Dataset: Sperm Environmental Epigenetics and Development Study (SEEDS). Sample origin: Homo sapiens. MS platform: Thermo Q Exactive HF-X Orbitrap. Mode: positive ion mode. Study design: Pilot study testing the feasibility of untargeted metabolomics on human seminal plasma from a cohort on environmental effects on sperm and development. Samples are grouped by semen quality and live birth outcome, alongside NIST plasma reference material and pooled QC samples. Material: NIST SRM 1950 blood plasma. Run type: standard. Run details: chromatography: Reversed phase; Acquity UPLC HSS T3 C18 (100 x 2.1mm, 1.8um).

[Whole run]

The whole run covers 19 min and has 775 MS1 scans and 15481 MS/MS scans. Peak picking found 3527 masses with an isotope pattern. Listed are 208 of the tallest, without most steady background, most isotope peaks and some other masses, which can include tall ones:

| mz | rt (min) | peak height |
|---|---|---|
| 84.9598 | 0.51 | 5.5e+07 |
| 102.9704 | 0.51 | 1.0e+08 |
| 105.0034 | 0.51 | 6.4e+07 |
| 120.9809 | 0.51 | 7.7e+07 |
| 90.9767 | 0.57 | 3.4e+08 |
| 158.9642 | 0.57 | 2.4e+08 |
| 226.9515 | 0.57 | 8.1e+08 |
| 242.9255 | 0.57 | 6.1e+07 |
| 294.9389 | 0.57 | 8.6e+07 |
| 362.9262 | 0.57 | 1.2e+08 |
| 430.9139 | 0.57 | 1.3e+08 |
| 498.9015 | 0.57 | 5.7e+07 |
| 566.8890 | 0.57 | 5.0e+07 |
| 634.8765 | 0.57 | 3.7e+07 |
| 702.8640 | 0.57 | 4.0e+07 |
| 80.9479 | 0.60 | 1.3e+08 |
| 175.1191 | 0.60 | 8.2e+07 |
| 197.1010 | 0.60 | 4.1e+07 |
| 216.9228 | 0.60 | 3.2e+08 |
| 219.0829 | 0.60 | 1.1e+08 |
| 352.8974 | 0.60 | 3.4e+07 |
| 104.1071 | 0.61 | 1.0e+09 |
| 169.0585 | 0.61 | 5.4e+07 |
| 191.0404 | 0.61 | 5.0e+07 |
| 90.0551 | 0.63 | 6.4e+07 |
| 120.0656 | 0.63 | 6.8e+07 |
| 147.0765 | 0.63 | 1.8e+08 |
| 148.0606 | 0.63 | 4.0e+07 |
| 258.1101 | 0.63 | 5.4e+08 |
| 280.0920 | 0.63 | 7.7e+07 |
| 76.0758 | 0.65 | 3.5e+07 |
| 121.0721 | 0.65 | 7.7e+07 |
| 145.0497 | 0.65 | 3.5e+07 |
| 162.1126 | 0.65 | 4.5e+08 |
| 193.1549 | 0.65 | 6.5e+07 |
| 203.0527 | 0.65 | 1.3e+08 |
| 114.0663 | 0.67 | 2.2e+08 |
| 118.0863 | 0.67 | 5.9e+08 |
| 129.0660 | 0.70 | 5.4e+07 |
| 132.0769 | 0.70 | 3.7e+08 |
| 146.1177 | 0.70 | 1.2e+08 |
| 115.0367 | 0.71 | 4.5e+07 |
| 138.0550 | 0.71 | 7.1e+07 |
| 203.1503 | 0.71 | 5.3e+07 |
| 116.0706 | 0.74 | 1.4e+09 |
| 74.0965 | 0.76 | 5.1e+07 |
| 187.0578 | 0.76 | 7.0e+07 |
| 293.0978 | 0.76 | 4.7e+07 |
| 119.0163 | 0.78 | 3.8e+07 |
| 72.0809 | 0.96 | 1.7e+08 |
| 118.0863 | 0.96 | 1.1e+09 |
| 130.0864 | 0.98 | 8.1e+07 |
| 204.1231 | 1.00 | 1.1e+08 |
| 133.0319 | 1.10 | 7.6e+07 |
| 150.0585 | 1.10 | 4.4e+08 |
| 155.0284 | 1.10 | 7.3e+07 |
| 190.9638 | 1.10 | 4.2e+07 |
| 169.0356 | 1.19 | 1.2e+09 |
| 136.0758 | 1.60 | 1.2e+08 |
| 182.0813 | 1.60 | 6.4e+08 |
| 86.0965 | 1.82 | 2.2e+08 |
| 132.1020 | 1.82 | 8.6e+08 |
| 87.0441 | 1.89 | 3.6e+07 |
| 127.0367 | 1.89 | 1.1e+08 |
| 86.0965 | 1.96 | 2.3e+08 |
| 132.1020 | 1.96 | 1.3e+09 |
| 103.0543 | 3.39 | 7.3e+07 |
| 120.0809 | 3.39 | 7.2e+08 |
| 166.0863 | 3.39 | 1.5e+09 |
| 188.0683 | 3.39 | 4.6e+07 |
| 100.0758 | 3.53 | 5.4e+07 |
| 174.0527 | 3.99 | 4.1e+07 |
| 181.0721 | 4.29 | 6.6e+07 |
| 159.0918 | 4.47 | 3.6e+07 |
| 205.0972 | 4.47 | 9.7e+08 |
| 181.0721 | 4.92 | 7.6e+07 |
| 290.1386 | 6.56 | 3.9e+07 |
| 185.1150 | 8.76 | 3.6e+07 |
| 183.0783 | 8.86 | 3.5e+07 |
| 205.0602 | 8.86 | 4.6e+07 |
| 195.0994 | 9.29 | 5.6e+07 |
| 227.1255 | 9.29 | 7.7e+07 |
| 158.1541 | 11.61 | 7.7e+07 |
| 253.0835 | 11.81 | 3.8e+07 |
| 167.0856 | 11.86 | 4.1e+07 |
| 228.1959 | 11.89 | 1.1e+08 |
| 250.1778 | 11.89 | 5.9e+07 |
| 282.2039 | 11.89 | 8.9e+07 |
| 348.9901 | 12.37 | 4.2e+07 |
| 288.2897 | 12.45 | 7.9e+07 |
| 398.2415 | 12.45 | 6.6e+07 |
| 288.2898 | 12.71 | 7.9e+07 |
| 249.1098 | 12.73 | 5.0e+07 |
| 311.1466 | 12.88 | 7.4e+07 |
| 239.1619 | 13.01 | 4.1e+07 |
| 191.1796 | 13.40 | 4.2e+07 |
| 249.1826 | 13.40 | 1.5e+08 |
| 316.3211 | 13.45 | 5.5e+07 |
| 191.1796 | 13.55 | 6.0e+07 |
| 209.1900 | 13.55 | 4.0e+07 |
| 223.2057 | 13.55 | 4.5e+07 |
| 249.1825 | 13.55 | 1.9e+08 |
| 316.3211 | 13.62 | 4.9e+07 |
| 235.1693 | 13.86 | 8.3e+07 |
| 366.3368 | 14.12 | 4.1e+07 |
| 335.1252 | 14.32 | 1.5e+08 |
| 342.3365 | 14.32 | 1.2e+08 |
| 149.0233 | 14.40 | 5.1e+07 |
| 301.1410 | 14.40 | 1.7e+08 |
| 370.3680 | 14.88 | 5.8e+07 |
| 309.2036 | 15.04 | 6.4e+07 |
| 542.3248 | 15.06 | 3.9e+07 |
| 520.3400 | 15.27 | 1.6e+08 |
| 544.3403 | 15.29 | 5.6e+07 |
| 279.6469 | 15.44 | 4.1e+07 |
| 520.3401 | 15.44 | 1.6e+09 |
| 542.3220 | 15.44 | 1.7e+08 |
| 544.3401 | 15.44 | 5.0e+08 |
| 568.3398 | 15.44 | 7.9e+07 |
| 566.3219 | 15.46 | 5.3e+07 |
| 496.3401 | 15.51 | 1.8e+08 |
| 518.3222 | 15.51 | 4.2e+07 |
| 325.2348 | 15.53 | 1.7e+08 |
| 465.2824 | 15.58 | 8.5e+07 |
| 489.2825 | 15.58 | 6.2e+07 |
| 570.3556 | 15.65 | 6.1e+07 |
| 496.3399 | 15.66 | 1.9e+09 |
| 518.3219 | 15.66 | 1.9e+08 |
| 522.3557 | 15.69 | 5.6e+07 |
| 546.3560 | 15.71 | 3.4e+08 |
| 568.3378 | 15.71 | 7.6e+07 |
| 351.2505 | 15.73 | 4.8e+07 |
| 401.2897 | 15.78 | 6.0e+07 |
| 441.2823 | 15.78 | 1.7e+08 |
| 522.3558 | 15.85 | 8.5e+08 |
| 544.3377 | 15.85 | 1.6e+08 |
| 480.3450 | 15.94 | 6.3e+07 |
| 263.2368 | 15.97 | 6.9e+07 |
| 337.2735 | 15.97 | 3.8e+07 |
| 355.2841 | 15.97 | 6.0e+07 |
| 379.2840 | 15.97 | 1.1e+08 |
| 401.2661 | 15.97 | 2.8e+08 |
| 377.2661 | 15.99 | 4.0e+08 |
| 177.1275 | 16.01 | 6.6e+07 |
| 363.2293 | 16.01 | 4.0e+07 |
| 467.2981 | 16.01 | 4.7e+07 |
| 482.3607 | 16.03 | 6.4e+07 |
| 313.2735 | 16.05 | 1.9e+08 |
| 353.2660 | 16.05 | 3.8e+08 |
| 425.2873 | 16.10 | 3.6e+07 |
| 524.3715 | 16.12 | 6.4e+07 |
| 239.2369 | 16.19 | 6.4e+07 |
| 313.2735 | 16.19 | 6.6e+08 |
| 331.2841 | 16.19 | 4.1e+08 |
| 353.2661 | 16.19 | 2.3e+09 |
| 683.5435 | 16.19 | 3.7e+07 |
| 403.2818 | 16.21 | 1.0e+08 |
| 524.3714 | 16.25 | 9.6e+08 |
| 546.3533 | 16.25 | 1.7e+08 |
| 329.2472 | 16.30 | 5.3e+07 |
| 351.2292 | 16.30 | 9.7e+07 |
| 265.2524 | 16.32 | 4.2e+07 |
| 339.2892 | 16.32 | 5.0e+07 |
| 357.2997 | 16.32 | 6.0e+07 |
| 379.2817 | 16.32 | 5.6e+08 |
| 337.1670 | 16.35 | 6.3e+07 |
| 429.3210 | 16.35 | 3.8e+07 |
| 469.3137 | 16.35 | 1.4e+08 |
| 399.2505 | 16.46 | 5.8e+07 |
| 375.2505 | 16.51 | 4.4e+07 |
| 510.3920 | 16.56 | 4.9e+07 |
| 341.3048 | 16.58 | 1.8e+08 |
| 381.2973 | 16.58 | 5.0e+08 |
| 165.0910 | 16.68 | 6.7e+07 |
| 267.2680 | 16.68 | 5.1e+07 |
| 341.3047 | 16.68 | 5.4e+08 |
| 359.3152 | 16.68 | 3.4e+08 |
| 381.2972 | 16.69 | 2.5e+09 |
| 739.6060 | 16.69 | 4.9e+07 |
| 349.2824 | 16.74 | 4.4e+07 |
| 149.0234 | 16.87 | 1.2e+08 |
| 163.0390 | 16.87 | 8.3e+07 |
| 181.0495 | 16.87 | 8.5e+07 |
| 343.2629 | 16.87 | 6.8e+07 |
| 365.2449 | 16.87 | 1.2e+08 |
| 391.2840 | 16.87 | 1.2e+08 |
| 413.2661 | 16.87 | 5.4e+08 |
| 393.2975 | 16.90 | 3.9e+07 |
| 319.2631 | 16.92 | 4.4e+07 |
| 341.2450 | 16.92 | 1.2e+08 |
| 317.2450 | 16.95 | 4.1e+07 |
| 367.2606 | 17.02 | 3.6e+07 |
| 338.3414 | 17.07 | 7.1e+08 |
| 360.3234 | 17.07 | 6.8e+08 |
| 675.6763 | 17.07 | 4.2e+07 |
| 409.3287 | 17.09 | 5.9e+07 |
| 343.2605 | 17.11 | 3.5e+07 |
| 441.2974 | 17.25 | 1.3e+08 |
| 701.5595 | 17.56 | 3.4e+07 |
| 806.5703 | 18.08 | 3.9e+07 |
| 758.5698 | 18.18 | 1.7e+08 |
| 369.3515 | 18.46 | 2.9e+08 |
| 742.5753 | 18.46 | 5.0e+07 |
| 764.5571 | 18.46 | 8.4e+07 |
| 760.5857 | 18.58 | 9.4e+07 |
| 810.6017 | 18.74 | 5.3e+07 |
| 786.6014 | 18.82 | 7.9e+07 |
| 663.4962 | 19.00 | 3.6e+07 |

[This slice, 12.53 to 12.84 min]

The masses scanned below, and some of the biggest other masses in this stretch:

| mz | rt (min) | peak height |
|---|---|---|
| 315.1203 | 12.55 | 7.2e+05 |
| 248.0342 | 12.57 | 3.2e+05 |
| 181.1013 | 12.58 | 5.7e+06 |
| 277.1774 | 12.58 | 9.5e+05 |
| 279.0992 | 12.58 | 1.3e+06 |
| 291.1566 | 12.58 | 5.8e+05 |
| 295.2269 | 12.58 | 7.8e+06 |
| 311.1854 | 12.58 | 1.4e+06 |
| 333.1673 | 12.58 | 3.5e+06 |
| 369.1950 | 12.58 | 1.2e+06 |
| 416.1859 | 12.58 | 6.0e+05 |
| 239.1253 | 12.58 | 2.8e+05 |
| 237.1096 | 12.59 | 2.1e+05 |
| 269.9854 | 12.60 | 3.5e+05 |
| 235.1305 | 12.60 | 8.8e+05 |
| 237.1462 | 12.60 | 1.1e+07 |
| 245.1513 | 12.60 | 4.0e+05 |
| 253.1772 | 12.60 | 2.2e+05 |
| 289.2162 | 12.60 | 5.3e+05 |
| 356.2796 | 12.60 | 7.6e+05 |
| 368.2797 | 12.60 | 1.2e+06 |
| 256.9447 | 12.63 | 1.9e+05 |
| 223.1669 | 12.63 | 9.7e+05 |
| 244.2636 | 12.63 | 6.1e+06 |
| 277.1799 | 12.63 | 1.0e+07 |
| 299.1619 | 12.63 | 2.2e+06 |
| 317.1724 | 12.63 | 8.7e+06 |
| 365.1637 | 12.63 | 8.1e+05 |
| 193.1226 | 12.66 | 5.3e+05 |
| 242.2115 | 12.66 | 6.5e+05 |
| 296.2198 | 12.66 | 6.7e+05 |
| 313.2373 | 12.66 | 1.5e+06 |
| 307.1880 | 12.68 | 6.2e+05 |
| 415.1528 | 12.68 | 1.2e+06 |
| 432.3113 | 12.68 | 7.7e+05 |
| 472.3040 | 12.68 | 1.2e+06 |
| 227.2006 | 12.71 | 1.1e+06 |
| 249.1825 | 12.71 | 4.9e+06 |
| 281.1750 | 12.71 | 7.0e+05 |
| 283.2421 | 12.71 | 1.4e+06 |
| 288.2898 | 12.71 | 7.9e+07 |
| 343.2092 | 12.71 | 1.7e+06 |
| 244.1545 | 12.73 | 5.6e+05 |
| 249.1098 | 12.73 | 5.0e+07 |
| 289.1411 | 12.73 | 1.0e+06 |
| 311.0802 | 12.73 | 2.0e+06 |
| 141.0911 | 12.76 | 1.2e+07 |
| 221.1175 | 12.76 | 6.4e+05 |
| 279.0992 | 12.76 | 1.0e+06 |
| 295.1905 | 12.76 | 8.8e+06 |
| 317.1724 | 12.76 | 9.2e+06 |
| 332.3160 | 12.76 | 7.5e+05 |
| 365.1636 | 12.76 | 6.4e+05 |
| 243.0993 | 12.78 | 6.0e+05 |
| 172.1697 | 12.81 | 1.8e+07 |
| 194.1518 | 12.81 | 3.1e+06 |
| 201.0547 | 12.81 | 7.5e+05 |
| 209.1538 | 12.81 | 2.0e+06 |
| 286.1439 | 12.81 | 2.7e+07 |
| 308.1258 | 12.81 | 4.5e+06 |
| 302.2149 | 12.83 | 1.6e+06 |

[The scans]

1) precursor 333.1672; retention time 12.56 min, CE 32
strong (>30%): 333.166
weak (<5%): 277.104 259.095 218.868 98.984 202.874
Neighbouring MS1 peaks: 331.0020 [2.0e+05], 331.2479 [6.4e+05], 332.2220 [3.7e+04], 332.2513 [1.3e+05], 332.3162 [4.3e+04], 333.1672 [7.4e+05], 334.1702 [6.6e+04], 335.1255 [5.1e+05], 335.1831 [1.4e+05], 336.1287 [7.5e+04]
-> Ion C17H26NaO5+, likely [M+Na]+ of C17H26O5; structure open.
Fragment ions:
- 333.166 precursor
- 277.104 C13H18NaO5+ loss of C4H8
- 259.095 C13H16NaO4+ loss of C4H10O

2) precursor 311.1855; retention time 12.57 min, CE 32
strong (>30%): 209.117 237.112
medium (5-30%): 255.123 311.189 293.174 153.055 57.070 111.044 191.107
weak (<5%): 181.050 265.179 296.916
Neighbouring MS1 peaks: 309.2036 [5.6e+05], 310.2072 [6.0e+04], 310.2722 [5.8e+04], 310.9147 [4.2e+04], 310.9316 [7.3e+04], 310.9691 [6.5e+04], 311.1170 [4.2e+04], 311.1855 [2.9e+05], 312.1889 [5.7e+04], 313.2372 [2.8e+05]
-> Appears at about the same time as scan 1, and together they fit one molecule, C17H26O5, as [M+Na]+ there and [M+H]+ here. So this ion is probably C17H27O5+.
Fragment ions:
- 265.179 C16H25O3+ loss of CH2O2
- 255.123 C13H19O5+ loss of C4H8
- 237.112 C13H17O4+ loss of C4H10O
- 209.117 C12H17O3+ loss of C5H10O2
- 191.107 C12H15O2+ loss of C5H12O3
- 181.050 C9H9O4+ loss of C8H18O
- 153.055 C8H9O3+ loss of C9H18O2
- 111.044 C6H7O2+
- 57.070 C4H9+

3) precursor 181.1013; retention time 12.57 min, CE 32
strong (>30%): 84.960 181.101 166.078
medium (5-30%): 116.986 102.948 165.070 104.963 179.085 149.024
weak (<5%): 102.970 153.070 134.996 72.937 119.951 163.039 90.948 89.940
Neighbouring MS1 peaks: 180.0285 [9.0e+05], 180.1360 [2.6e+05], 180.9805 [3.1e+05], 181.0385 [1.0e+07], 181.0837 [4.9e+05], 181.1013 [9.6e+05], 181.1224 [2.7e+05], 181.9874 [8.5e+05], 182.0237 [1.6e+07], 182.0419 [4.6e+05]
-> Best ion formula, uncertain: C14H13+. May be an in-source fragment. The spectrum may be mixed.

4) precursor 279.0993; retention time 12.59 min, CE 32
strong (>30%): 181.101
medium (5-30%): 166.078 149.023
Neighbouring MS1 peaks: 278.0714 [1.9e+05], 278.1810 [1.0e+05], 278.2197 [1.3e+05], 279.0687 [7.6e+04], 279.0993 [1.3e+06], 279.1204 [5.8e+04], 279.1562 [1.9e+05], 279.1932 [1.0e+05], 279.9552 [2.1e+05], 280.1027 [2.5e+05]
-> Formula candidates: C16H16NaO3+ 0.19. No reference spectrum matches.

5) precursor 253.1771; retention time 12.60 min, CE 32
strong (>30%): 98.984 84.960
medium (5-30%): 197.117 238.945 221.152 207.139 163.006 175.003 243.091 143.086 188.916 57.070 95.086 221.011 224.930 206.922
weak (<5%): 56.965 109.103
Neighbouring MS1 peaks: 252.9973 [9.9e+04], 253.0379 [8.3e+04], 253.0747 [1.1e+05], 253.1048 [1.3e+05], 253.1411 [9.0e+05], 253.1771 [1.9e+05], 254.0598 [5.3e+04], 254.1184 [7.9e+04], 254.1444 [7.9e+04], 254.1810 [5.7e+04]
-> Small ions: 57.070 C4H9+. Formula: undetermined. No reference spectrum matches. The spectrum may be mixed.

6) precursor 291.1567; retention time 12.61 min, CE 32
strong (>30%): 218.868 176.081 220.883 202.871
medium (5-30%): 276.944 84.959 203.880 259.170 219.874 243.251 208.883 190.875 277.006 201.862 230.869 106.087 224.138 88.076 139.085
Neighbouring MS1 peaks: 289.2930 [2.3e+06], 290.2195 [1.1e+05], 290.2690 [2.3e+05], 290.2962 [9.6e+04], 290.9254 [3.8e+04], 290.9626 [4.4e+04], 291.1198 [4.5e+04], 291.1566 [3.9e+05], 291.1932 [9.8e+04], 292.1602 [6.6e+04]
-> Reads as inorganic or metal-containing ion.

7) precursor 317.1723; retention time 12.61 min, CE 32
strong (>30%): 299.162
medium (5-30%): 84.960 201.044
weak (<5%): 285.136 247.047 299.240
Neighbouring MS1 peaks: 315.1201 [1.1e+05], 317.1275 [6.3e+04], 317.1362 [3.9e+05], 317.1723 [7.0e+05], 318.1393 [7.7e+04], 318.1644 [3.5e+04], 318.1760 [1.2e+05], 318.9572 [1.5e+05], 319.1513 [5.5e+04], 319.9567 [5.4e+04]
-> Best ion formula, uncertain: C17H26NaO4+. This scan alone may not settle the call.
Fragment ions:
- 299.162 C17H24NaO3+ loss of H2O

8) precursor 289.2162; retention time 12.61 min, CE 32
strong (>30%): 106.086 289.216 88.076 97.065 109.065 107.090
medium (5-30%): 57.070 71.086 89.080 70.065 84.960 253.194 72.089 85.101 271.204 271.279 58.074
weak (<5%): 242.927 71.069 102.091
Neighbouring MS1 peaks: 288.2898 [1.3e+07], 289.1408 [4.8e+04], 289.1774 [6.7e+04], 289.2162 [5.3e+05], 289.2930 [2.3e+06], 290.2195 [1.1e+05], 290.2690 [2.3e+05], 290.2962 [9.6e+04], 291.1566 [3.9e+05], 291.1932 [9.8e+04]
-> Small ions: 109.065 C7H9O+, 97.065 C6H9O+, 88.076 C4H10NO+, 85.101 C6H13+, 71.086 C5H11+, 70.065 C4H8N+, 57.070 C4H9+. Formula: undetermined. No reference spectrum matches. The spectrum may be mixed.

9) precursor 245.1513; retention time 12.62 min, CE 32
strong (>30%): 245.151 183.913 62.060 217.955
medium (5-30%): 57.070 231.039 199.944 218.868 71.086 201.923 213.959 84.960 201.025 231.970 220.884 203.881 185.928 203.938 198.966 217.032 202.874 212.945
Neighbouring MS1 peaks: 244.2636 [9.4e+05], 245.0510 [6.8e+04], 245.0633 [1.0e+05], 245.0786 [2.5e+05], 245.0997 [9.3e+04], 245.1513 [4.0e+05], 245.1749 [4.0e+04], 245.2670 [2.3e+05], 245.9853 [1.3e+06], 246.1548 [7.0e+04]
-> Small ions: 71.086 C5H11+, 62.060 C2H8NO+, 57.070 C4H9+. Formula: undetermined. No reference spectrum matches. The spectrum may be mixed.

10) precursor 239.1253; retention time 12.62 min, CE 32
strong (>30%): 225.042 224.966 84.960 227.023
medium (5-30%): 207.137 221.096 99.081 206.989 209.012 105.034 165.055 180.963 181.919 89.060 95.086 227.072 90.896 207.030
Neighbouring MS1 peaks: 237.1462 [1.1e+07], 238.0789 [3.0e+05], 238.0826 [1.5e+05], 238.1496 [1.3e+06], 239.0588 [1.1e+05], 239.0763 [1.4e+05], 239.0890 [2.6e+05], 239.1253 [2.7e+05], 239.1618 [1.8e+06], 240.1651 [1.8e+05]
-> Reads as siloxane background ion. The spectrum may be mixed.

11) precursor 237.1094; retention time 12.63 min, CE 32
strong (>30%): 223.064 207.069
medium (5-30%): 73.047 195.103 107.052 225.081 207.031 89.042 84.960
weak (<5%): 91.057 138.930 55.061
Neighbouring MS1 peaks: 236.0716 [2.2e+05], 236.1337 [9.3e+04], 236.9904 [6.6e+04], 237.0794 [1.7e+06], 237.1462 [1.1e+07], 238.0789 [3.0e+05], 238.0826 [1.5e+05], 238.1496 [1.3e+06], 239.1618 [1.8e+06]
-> Reads as siloxane background ion. The spectrum may be mixed.

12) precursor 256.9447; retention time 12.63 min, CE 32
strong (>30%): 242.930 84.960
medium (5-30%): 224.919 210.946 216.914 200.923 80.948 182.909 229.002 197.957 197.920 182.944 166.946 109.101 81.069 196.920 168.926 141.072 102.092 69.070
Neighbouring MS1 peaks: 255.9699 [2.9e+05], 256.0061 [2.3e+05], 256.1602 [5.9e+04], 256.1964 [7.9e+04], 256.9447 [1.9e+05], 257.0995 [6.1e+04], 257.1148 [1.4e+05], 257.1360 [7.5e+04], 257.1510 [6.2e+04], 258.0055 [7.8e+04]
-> Reads as inorganic or metal-containing ion. The spectrum may be mixed.

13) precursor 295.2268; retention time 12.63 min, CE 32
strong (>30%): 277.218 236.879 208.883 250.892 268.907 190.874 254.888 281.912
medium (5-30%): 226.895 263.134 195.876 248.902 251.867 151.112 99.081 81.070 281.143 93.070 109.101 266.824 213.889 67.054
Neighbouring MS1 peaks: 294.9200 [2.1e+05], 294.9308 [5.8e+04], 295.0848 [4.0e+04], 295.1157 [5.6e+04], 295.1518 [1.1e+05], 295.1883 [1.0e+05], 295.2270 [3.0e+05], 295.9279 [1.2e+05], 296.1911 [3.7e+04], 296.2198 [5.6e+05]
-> Small ions: 151.112 C10H15O+, 109.101 C8H13+, 99.081 C6H11O+, 93.070 C7H9+, 81.070 C6H9+, 67.054 C5H7+. Formula: undetermined. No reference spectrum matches. The spectrum may be mixed.

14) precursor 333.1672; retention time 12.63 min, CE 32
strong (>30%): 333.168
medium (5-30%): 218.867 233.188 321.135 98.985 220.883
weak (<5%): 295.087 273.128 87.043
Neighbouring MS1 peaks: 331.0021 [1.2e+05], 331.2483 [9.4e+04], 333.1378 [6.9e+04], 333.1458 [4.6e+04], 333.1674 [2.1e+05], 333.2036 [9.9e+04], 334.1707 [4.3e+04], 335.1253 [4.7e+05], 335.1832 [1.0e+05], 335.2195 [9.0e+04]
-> Best ion formula, uncertain: C17H26NaO5+. This scan alone may not settle the call. The spectrum may be mixed.

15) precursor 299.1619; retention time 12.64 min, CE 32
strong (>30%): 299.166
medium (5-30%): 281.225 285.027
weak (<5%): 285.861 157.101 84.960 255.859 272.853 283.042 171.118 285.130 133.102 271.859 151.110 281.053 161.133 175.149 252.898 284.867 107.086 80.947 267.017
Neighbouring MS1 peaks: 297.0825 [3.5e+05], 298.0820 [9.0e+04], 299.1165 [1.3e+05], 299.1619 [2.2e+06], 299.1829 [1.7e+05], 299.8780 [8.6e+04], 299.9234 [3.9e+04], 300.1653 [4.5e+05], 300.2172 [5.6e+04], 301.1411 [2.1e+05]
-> Small ions: 157.101 C12H13+, 133.102 C10H13+, 107.086 C8H11+. Formula: undetermined. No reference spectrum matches.

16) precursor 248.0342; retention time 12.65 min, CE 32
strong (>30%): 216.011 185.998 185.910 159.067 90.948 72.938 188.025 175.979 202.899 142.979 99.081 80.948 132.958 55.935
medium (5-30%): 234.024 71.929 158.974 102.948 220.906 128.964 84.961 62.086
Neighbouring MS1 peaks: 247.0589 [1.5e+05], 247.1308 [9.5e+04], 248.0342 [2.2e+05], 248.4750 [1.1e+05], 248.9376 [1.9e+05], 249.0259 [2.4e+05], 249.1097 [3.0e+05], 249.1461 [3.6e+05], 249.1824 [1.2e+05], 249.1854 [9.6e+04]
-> Reads as inorganic or metal-containing ion.

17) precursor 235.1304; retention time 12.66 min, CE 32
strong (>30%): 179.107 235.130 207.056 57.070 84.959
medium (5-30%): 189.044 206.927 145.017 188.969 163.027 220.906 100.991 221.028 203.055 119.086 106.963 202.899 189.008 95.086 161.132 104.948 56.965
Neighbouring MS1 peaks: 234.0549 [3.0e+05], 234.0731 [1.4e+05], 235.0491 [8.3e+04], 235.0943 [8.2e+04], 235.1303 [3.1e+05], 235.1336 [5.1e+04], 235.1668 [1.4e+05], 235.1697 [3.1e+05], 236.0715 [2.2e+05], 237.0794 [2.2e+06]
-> Best ion formula, uncertain: C12H20NaO3+. The call may need more than this one scan. The spectrum may be mixed.

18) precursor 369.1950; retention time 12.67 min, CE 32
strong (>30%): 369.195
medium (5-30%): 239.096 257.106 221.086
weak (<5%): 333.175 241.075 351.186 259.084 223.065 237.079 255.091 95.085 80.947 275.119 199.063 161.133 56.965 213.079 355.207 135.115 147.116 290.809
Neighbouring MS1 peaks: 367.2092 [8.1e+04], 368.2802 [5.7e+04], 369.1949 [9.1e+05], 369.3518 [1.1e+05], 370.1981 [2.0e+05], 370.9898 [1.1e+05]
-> Mass differences fit 2 H2O to 333.175. Small ions: 161.133 C12H17+. Formula candidates: C17H29N4O3S+ 0.37; C16H35O5P2+ 0.16. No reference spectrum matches.

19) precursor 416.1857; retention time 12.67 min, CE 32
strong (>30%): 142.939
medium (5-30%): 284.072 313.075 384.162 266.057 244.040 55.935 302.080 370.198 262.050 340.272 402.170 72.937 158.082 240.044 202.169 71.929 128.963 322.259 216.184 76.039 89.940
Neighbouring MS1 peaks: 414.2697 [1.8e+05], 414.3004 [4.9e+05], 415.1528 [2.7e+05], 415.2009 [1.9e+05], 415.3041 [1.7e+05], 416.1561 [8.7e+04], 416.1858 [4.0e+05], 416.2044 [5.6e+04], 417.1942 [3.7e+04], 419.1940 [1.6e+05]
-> Small ions: 158.082 C7H12NO3+, 76.039 C2H6NO2+. Formula: undetermined. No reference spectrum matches.

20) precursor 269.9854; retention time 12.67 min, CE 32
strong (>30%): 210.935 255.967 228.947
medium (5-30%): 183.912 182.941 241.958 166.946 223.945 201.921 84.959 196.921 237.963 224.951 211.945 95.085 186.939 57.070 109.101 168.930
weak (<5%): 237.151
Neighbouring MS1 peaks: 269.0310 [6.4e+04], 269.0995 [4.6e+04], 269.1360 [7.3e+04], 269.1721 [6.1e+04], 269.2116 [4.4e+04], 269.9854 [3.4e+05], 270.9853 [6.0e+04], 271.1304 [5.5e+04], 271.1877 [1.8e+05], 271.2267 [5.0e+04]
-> Reads as inorganic or metal-containing ion.

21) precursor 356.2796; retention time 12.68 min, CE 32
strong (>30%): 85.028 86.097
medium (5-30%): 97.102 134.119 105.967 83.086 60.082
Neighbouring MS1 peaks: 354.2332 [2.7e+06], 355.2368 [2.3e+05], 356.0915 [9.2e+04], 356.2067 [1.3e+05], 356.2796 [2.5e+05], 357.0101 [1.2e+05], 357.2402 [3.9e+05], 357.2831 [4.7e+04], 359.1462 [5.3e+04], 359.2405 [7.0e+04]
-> Ion C20H38NO4+, likely [M+H]+ of C20H37NO4; structure open. The spectrum may be mixed.
Fragment ions:
- 97.102 C7H13+
- 86.097 C5H12N+
- 85.028 C4H5O2+
- 83.086 C6H11+

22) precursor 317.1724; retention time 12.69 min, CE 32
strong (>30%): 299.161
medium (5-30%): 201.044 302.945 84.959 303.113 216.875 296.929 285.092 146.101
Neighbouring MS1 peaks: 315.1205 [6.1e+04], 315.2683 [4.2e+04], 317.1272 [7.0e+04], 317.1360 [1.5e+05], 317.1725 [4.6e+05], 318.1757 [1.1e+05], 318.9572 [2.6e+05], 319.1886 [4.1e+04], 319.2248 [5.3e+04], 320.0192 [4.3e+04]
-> Best ion formula, uncertain: C17H26NaO4+. This scan alone may not settle the call.

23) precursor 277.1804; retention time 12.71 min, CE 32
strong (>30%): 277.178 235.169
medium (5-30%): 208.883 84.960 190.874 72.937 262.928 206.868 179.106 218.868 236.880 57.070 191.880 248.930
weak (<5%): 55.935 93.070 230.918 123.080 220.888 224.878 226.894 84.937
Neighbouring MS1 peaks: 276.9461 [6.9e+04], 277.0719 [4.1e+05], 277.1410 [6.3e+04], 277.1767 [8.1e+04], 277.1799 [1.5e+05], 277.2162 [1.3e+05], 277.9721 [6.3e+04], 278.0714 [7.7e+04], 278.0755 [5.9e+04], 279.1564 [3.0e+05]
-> Mass differences fit C2H2O to 235.169. Small ions: 123.080 C8H11O+, 93.070 C7H9+, 57.070 C4H9+. Formula: undetermined. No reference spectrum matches. The spectrum may be mixed.

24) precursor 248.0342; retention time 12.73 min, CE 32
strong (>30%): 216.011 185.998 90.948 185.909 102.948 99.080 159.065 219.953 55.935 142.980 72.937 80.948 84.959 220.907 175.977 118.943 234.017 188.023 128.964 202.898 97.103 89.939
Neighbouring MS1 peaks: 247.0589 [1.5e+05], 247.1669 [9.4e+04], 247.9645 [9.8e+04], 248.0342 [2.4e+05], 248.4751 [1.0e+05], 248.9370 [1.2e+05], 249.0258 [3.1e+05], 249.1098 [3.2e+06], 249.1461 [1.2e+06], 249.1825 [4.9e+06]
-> Reads as inorganic or metal-containing ion. The spectrum may be mixed.

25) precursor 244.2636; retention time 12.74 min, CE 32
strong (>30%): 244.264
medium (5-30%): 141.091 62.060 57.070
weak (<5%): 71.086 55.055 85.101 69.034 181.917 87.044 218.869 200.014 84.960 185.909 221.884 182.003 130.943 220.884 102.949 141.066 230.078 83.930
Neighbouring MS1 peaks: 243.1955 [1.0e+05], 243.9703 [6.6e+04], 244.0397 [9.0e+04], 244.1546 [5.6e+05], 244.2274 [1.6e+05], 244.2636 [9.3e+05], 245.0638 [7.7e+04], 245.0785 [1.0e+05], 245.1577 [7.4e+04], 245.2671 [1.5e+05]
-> Best ion formula, uncertain: C15H34NO+. The spectrum may be mixed.

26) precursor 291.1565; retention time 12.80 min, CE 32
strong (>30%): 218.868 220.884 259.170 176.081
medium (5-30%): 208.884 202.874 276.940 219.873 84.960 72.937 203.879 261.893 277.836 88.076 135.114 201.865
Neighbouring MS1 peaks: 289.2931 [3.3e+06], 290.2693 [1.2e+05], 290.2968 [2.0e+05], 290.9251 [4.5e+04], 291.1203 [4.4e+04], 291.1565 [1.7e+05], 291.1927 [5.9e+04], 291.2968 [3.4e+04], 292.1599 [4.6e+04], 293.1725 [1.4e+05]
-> Reads as inorganic or metal-containing ion. The spectrum may be mixed.

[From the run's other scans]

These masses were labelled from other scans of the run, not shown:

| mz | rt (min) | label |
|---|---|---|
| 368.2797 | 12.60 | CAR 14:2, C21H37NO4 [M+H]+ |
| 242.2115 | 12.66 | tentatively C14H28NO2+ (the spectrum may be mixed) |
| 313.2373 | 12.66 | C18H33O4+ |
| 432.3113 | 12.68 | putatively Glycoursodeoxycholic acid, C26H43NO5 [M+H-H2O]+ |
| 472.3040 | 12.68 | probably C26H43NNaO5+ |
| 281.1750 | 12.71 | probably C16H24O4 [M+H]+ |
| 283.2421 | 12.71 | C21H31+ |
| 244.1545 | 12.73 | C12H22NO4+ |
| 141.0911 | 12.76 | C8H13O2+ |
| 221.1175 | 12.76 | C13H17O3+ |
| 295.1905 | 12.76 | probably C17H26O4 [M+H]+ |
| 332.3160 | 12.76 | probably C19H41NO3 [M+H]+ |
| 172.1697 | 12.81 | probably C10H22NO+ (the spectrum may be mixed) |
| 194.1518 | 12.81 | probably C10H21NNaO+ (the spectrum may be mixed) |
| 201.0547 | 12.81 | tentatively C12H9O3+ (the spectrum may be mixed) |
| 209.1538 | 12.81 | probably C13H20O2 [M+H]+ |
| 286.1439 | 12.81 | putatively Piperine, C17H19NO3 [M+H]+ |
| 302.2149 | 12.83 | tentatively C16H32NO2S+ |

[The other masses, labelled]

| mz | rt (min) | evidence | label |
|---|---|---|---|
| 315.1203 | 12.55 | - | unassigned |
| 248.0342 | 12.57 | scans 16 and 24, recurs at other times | probably an inorganic or metal-containing ion (perhaps background, or a peak's tail) |
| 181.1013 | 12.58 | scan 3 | tentatively C14H13+ (the spectrum may be mixed) |
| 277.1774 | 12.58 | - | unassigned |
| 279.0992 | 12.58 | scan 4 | unassigned |
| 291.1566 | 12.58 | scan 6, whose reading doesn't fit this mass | unassigned |
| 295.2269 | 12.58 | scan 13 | unassigned |
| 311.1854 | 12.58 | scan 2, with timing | probably [M+H]+ of the molecule that gives 333.1673 (C17H26O5) |
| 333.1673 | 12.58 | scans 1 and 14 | probably C17H26O5 [M+Na]+ |
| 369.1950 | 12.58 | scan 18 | unassigned |
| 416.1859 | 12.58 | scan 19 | unassigned |
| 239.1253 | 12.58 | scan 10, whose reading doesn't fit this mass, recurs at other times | unassigned (perhaps background, or a peak's tail) |
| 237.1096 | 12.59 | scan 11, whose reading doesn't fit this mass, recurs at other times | unassigned (perhaps background, or a peak's tail) |
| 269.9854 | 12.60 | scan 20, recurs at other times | probably an inorganic or metal-containing ion (perhaps background, or a peak's tail) |
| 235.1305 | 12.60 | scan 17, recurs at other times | tentatively C12H20NaO3+ (the spectrum may be mixed) (perhaps background, or a peak's tail) |
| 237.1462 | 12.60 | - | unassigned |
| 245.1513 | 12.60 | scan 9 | unassigned |
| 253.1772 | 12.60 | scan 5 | unassigned |
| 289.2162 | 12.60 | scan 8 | unassigned |
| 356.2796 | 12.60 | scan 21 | probably C20H37NO4 [M+H]+ (the spectrum may be mixed) |
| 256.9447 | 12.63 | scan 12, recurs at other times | probably an inorganic or metal-containing ion (perhaps background, or a peak's tail) |
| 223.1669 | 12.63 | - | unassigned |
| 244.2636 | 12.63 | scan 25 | tentatively C15H34NO+ (the spectrum may be mixed) |
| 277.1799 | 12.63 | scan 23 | unassigned |
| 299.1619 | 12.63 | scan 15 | unassigned |
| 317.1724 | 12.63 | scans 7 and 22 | tentatively C17H26NaO4+ |
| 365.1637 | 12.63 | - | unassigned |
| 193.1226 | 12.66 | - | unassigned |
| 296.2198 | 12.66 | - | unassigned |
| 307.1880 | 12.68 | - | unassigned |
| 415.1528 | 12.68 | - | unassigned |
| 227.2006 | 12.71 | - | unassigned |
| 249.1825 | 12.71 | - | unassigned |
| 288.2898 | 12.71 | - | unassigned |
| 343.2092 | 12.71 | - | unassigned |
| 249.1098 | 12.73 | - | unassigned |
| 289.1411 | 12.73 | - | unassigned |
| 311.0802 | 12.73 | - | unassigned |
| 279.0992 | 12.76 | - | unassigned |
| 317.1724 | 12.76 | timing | probably [M+Na]+ of the molecule that gives 295.1905 (C17H26O4) |
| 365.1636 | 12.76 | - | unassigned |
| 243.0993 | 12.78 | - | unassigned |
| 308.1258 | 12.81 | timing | probably [M+Na]+ of the molecule that gives 286.1439 (putatively Piperine) |

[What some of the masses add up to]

- At 12.58 min, 2 masses probably come from one molecule, C17H26O5: 333.1673 [M+Na]+ and 311.1854 [M+H]+.
- At 12.76 min, 2 masses probably come from one molecule, C17H26O4: 295.1905 [M+H]+ and 317.1724 [M+Na]+.
- At 12.81 min, 2 masses probably come from one molecule, putatively Piperine (C17H19NO3): 286.1439 [M+H]+ and 308.1258 [M+Na]+.